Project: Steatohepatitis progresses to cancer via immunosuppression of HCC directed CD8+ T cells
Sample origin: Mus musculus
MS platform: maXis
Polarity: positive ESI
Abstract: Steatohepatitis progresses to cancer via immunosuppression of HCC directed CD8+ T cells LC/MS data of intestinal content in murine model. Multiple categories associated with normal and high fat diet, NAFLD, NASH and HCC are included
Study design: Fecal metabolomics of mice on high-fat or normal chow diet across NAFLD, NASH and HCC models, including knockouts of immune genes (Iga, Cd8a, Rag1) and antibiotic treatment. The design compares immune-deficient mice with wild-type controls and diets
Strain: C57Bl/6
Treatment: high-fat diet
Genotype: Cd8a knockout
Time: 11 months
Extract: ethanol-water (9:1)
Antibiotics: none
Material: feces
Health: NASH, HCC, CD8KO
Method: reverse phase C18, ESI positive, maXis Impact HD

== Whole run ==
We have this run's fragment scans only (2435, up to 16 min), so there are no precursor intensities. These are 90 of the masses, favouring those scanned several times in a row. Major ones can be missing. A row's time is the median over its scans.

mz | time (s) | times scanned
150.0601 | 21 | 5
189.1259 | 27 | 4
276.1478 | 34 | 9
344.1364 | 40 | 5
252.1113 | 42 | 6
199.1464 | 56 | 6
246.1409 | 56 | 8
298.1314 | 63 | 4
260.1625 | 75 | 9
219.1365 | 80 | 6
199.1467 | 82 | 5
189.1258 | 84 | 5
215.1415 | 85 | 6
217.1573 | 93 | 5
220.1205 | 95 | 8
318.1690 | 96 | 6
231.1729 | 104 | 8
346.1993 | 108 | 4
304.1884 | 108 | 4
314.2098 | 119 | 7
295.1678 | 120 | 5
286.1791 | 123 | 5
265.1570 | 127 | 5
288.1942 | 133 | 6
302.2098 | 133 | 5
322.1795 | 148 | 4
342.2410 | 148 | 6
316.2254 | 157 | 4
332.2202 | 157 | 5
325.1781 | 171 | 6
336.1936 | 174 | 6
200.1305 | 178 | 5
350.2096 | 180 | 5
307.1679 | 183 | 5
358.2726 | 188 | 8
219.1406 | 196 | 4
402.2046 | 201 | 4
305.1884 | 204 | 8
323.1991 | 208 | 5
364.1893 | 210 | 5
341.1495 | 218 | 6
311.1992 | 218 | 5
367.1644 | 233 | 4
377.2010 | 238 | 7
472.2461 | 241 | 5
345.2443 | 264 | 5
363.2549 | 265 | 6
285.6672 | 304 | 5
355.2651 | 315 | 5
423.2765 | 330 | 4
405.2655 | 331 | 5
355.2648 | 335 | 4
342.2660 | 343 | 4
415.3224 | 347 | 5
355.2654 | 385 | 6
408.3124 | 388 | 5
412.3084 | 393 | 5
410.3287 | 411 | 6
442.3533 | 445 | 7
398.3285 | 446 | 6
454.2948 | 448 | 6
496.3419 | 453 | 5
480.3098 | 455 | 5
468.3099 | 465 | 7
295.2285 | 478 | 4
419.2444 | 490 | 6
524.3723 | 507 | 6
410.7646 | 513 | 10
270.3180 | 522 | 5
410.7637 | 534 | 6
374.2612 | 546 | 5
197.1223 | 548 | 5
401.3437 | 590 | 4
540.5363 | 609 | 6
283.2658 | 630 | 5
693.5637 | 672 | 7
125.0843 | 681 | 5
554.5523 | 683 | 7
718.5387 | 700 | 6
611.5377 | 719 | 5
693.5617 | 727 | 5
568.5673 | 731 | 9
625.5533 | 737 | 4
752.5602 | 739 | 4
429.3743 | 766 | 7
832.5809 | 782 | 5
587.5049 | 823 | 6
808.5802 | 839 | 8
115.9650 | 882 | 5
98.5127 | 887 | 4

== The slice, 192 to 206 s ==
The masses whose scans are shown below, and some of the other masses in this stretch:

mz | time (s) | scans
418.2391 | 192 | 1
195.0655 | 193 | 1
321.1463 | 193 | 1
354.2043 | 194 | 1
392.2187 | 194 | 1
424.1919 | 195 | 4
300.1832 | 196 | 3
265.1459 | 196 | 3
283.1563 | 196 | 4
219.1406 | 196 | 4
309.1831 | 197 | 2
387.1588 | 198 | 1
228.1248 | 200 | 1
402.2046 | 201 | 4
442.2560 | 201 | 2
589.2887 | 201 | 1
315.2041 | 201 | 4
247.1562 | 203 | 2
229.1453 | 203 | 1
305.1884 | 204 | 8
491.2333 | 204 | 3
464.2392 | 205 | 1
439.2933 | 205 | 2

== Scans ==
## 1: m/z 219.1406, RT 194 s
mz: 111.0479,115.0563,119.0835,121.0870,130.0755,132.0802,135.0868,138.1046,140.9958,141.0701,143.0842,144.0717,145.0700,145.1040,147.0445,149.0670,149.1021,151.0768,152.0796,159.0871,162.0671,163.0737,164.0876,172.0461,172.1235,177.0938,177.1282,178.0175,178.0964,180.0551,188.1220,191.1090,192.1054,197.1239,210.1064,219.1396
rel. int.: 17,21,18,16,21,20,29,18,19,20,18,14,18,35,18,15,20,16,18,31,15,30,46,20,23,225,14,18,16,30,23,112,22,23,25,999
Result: Best ion formula, uncertain: C14H19O2+. This scan alone may not settle the call.
Possible structures for C14H18O2 [M+H]+ (probability):
  2,2,7,7-tetramethyl-3,6-dihydrofuro[3,2-g][1]benzofuran, CC1(C)Cc2ccc3c(c2O1)OC(C)(C)C3, p=0.10
  3,8-dimethyl-2,3,4,7,8,9-hexahydropyrano[2,3-g]chromene, CC1COc2cc3c(cc2C1)OCC(C)C3, p=0.04
  2,2-dimethyl-7-(2-methylprop-2-enoxy)-3H-1-benzofuran, C=C(C)COc1cccc2c1OC(C)(C)C2, p=0.03
  something else, p=0.83
Fragment ions:
  219.1396 precursor
  191.1090 C12H15O2+ loss of C2H4
  177.1282 C12H17O+ loss of C2H2O
  177.0938 C11H13O2+ loss of C3H6
  151.0768 C9H11O2+ loss of C5H8
  147.0445 C9H7O2+ loss of C5H12
  145.1040 C11H13+ loss of C3H6O2
  141.0701 C11H9+
  115.0563 C9H7+

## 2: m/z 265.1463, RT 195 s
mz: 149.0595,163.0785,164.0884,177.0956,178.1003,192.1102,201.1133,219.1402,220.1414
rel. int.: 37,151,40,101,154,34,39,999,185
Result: Best ion formula, uncertain: C15H21O4+. This scan alone may not settle the call.
Fragment ions:
  219.1402 C14H19O2+ loss of CH2O2
  163.0785 C10H11O2+

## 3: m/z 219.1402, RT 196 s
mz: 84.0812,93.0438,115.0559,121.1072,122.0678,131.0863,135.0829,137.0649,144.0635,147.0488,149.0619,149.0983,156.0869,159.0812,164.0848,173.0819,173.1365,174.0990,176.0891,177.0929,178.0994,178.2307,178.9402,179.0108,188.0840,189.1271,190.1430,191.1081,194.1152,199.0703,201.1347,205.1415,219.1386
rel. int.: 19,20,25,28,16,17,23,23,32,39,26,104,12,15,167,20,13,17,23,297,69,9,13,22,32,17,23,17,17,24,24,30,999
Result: Best ion formula, uncertain: C14H19O2+. This scan alone may not settle the call.
Fragment ions:
  219.1386 precursor
  191.1081 C12H15O2+ loss of C2H4
  189.1271 C13H17O+ loss of CH2O
  177.0929 C11H13O2+ loss of C3H6
  159.0812 C11H11O+ loss of C3H8O
  149.0983 C10H13O+ loss of C4H6O
  149.0619 C9H9O2+ loss of C5H10
  135.0829 C9H11O+ loss of C5H8O
  131.0863 C10H11+ loss of C4H8O2
  115.0559 C9H7+

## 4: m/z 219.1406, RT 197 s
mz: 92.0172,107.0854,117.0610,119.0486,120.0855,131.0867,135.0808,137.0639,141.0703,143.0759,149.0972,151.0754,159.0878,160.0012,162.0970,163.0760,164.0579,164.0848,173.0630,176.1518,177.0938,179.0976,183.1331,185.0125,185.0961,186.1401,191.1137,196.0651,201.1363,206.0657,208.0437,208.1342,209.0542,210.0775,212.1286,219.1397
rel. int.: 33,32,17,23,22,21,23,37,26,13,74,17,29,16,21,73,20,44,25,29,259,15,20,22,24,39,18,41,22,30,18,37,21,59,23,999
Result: Best ion formula, uncertain: C14H19O2+. This scan alone may not settle the call.
Possible structures for C14H18O2 [M+H]+ (probability):
  2,2,7,7-tetramethyl-3,6-dihydrofuro[3,2-g][1]benzofuran, CC1(C)Cc2ccc3c(c2O1)OC(C)(C)C3, p=0.10
  3,8-dimethyl-2,3,4,7,8,9-hexahydropyrano[2,3-g]chromene, CC1COc2cc3c(cc2C1)OCC(C)C3, p=0.04
  2,2-dimethyl-7-(2-methylprop-2-enoxy)-3H-1-benzofuran, C=C(C)COc1cccc2c1OC(C)(C)C2, p=0.03
  something else, p=0.83
Fragment ions:
  219.1397 precursor
  185.0961 C13H13O+
  177.0938 C11H13O2+ loss of C3H6
  163.0760 C10H11O2+ loss of C4H8
  151.0754 C9H11O2+ loss of C5H8
  149.0972 C10H13O+ loss of C4H6O
  141.0703 C11H9+
  135.0808 C9H11O+ loss of C5H8O
  131.0867 C10H11+ loss of C4H8O2
  119.0486 C8H7O+
  107.0854 C8H11+

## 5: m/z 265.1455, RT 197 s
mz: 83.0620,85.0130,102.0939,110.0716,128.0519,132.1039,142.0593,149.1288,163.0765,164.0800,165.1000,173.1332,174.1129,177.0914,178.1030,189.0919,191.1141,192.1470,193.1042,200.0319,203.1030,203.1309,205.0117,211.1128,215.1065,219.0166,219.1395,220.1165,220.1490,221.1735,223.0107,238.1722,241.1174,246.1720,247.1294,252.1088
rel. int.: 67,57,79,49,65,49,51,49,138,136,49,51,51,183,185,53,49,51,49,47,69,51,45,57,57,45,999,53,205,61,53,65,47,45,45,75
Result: Best ion formula, uncertain: C15H21O4+.
Fragment ions:
  219.1395 C14H19O2+ loss of CH2O2
  215.1065 C14H15O2+
  211.1128 C15H15O+ loss of 3 H2O
  193.1042 C15H13+
  189.0919 C12H13O2+ loss of C3H8O2
  177.0914 C11H13O2+ loss of C4H8O2
  173.1332 C13H17+ loss of C2H4O4
  163.0765 C10H11O2+

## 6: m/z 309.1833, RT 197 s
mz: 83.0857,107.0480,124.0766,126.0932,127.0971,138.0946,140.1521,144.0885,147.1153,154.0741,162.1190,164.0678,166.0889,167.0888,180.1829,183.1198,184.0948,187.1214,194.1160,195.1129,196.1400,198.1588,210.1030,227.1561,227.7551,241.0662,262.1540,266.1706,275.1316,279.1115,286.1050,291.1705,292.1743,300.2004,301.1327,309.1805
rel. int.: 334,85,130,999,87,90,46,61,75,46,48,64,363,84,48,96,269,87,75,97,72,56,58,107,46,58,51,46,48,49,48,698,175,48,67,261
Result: Best ion formula, uncertain: C16H25N2O4+. This scan alone may not settle the call.
Fragment ions:
  309.1805 precursor
  291.1705 C16H23N2O3+ loss of H2O
  227.1561 C15H19N2+
  195.1129 C10H15N2O2+
  183.1198 C14H15+
  167.0888 C13H11+
  166.0889 C9H12NO2+
  147.1153 C6H15N2O2+
  126.0932 C7H12NO+
  124.0766 C7H10NO+
  83.0857 C6H11+

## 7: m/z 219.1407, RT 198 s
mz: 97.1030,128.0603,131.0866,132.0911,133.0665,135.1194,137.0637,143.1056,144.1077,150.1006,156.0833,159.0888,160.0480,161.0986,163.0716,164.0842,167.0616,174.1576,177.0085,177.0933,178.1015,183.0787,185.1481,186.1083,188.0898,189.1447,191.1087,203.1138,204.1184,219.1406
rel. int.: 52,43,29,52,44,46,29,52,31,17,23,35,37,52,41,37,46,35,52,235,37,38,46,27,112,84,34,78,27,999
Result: The ion is C14H19O2+. This scan alone may not settle the call.

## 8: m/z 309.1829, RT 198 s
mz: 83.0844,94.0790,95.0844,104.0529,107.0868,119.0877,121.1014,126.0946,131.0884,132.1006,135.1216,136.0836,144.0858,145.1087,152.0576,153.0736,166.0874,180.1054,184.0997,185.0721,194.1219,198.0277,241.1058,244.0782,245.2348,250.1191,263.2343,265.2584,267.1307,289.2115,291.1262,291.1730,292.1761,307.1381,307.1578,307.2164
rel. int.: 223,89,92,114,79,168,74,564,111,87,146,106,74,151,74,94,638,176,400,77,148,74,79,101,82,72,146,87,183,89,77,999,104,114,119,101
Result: Best ion formula, uncertain: C16H25N2O4+. This scan alone may not settle the call.
Fragment ions:
  291.1730 C16H23N2O3+ loss of H2O
  184.0997 C9H14NO3+
  180.1054 C10H14NO2+
  166.0874 C9H12NO2+
  131.0884 C10H11+
  121.1014 C9H13+
  119.0877 C9H11+
  107.0868 C8H11+
  83.0844 C6H11+

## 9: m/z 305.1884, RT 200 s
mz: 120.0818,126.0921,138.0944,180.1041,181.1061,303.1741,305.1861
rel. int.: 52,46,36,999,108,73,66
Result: Best ion formula, uncertain: C17H25N2O3+. This scan alone may not settle the call.
Fragment ions:
  305.1861 precursor
  180.1041 C10H14NO2+
  126.0921 C7H12NO+
  120.0818 C8H10N+

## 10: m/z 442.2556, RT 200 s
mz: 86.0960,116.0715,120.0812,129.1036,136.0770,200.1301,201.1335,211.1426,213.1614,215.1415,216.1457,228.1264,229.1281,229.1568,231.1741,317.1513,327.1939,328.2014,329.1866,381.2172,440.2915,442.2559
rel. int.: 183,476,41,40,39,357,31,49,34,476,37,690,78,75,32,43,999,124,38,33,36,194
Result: [M+H]+ of C21H35N3O7; a weak lead is COC(=O)CCC(=O)NC(CC(C)C)C(=O)NC(C(=O)N1CCCC1C(=O)O)C(C)C or something close to it. Class: Carboxylic acids and derivatives.
Possible structures for C21H35N3O7 [M+H]+ (probability):
  COC(=O)CCC(=O)NC(CC(C)C)C(=O)NC(C(=O)N1CCCC1C(=O)O)C(C)C, p=0.11
  CC(C)CC(NC(=O)CCCC(=O)O)C(=O)NC(C(=O)N1CCCC1C(=O)O)C(C)C (in silico), p=0.03
  something else, p=0.86
Fragment ions:
  442.2559 precursor
  327.1939 C16H27N2O5+
  229.1568 C11H21N2O3+
  228.1264 C11H18NO4+
  215.1415 C10H19N2O3+
  200.1301 C10H18NO3+
  129.1036 C6H13N2O+
  120.0812 C8H10N+
  116.0715 C5H10NO2+
  86.0960 C5H12N+

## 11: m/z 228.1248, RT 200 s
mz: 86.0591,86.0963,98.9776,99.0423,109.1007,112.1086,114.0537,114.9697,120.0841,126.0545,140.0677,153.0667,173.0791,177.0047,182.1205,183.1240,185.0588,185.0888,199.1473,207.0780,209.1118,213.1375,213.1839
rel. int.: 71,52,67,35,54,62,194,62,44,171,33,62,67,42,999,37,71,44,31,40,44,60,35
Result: Ion C11H18NO4+, likely [M+H]+ of C11H17NO4; structure open. This scan alone may not settle the call.
Possible structures for C11H17NO4 [M+H]+ (probability):
  2-(2,6-dioxopiperidin-1-yl)-4-methylpentanoic acid, CC(C)CC(C(=O)O)N1C(=O)CCCC1=O, p=0.11
  2-(2,6-dioxopiperidin-1-yl)-3-methylpentanoic acid, CCC(C)C(C(=O)O)N1C(=O)CCCC1=O, p=0.10
  2-(2,6-dioxopiperidin-1-yl)hexanoic acid, CCCCC(C(=O)O)N1C(=O)CCCC1=O, p=0.06
  something else, p=0.73
Fragment ions:
  182.1205 C10H16NO2+ loss of CH2O2
  126.0545 C6H8NO2+
  109.1007 C8H13+
  86.0963 C5H12N+
  86.0591 C4H8NO+

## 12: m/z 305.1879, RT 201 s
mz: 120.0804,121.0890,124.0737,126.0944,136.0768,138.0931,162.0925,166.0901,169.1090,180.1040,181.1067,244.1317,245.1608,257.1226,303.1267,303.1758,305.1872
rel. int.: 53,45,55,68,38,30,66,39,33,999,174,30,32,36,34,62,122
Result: Best ion formula, uncertain: C17H25N2O3+. This scan alone may not settle the call.
Fragment ions:
  305.1872 precursor
  180.1040 C10H14NO2+
  162.0925 C10H12NO+
  120.0804 C8H10N+

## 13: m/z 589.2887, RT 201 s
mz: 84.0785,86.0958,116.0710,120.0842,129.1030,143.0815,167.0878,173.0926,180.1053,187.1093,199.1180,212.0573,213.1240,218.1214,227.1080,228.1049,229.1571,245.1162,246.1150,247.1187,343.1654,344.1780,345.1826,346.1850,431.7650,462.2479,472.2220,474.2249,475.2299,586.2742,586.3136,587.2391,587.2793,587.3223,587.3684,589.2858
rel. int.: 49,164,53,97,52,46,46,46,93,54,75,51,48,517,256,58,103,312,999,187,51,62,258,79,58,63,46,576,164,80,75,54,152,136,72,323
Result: Ion C29H41N4O9+, likely [M+H]+ of C29H40N4O9; structure open.
Fragment ions:
  589.2858 precursor
  474.2249 C24H32N3O7+
  246.1150 C14H16NO3+
  245.1162 C10H17N2O5+
  229.1571 C11H21N2O3+
  228.1049 C14H14NO2+
  227.1080 C15H15O2+
  218.1214 C13H16NO2+
  213.1240 C10H17N2O3+
  212.0573 C9H10NO5+
  187.1093 C8H15N2O3+
  180.1053 C10H14NO2+
  173.0926 C7H13N2O3+
  167.0878 C13H11+
  143.0815 C6H11N2O2+
  129.1030 C6H13N2O+
  116.0710 C5H10NO2+
  86.0958 C5H12N+

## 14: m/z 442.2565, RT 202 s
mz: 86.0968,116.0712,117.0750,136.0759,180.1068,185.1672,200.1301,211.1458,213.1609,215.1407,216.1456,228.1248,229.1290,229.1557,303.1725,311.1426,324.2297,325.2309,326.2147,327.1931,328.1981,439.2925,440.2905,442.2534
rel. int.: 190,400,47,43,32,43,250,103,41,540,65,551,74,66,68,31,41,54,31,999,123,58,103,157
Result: [M+H]+ of C21H35N3O7; a weak lead is COC(=O)CCC(=O)NC(CC(C)C)C(=O)NC(C(=O)N1CCCC1C(=O)O)C(C)C or something close to it. Class: Carboxylic acids and derivatives.
Possible structures for C21H35N3O7 [M+H]+ (probability):
  COC(=O)CCC(=O)NC(CC(C)C)C(=O)NC(C(=O)N1CCCC1C(=O)O)C(C)C, p=0.11
  CC(C)CC(NC(=O)CCCC(=O)O)C(=O)NC(C(=O)N1CCCC1C(=O)O)C(C)C (in silico), p=0.03
  something else, p=0.86
Fragment ions:
  442.2534 precursor
  327.1931 C16H27N2O5+
  324.2297 C17H30N3O3+
  229.1557 C11H21N2O3+
  228.1248 C11H18NO4+
  215.1407 C10H19N2O3+
  213.1609 C11H21N2O2+
  211.1458 C11H19N2O2+
  200.1301 C10H18NO3+
  185.1672 C10H21N2O+
  136.0759 C8H10NO+
  116.0712 C5H10NO2+
  86.0968 C5H12N+

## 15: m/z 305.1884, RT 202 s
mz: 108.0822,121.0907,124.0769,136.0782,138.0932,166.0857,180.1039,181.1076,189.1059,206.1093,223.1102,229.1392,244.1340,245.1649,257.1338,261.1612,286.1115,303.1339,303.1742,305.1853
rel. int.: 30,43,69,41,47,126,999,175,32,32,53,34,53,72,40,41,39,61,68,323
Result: Best ion formula, uncertain: C17H25N2O3+. This scan alone may not settle the call.
Fragment ions:
  305.1853 precursor
  261.1612 C15H21N2O2+ loss of C2H4O
  245.1649 C15H21N2O+ loss of C2H4O2
  244.1340 C15H18NO2+ loss of C2H7NO
  223.1102 C11H15N2O3+ loss of C6H10
  180.1039 C10H14NO2+
  166.0857 C9H12NO2+
  138.0932 C8H12NO+
  136.0782 C8H10NO+
  124.0769 C7H10NO+

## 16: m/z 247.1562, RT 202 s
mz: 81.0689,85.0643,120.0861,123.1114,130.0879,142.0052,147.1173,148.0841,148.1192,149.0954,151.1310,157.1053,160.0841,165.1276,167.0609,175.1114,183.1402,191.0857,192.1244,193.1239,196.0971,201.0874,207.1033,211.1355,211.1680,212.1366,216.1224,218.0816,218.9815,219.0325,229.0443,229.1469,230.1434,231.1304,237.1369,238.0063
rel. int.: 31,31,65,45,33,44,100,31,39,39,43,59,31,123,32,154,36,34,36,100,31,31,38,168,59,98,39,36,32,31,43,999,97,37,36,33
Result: Best ion formula, uncertain: C12H23O5+. This scan alone may not settle the call.
Fragment ions:
  229.1469 C12H21O4+ loss of H2O
  211.1355 C12H19O3+ loss of 2 H2O
  193.1239 C12H17O2+ loss of 3 H2O
  175.1114 C12H15O+
  165.1276 C11H17O+
  147.1173 C11H15+

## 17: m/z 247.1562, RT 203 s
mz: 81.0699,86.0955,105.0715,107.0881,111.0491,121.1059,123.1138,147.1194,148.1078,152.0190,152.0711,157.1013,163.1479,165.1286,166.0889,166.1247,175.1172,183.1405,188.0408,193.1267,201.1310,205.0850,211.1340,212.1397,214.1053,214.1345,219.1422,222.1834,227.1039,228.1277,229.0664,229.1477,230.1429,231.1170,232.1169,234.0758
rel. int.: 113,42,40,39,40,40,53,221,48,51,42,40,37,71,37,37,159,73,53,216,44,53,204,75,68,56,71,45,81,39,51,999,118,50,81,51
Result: Best ion formula, uncertain: C12H23O5+. This ion alone may not settle the call.
Fragment ions:
  229.1477 C12H21O4+ loss of H2O
  211.1340 C12H19O3+ loss of 2 H2O
  183.1405 C11H19O2+ loss of CH2O2 + H2O
  165.1286 C11H17O+
  157.1013 C12H13+
  147.1194 C11H15+
  105.0715 C8H9+
  81.0699 C6H9+

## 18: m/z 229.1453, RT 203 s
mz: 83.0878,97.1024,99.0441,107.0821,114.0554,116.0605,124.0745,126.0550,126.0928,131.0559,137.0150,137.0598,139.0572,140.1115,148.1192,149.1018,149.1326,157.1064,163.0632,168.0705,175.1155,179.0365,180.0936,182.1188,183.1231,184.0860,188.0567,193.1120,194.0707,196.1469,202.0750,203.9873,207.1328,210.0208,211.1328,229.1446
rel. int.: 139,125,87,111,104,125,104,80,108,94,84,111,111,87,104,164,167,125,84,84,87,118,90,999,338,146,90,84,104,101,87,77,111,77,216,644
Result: Best ion formula, uncertain: C12H21O4+. This scan alone may not settle the call. Some main peaks are unassigned, so the spectrum may be mixed.

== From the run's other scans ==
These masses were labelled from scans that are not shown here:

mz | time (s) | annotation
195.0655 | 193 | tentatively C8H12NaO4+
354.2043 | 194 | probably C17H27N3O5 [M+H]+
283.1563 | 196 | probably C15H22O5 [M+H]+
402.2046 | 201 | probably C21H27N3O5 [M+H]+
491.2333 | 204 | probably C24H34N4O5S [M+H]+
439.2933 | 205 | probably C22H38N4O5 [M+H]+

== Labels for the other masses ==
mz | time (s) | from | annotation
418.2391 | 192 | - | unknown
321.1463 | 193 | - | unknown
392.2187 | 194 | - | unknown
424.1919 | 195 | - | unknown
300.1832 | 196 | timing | probably [M+NH4]+ of the molecule that gives 283.1563 (C15H22O5)
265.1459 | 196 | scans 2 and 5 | tentatively C15H21O4+
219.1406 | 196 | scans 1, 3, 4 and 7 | tentatively C14H19O2+
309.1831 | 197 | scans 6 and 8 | tentatively C16H25N2O4+
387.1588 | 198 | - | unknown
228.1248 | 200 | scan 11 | probably C11H17NO4 [M+H]+
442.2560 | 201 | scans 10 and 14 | tentatively COC(=O)CCC(=O)NC(CC(C)C)C(=O)NC(C(=O)N1CCCC1C(=O)O)C(C)C or an isomer, C21H35N3O7 [M+H]+
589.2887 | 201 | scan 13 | probably C29H40N4O9 [M+H]+
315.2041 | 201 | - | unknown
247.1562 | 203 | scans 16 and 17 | tentatively C12H23O5+
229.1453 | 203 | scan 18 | tentatively C12H21O4+ (the spectrum may be mixed)
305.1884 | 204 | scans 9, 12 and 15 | tentatively C17H25N2O3+
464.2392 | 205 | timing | probably [M+Na]+ of the molecule that gives 442.2560 (C21H35N3O7)

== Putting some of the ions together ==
- At 196 s, 2 masses probably come from one molecule, C15H22O5: 283.1563 [M+H]+ and 300.1832 [M+NH4]+.
- At 201 s, 2 masses probably come from one molecule, tentatively COC(=O)CCC(=O)NC(CC(C)C)C(=O)NC(C(=O)N1CCCC1C(=O)O)C(C)C or an isomer (C21H35N3O7): 442.2560 [M+H]+ and 464.2392 [M+Na]+.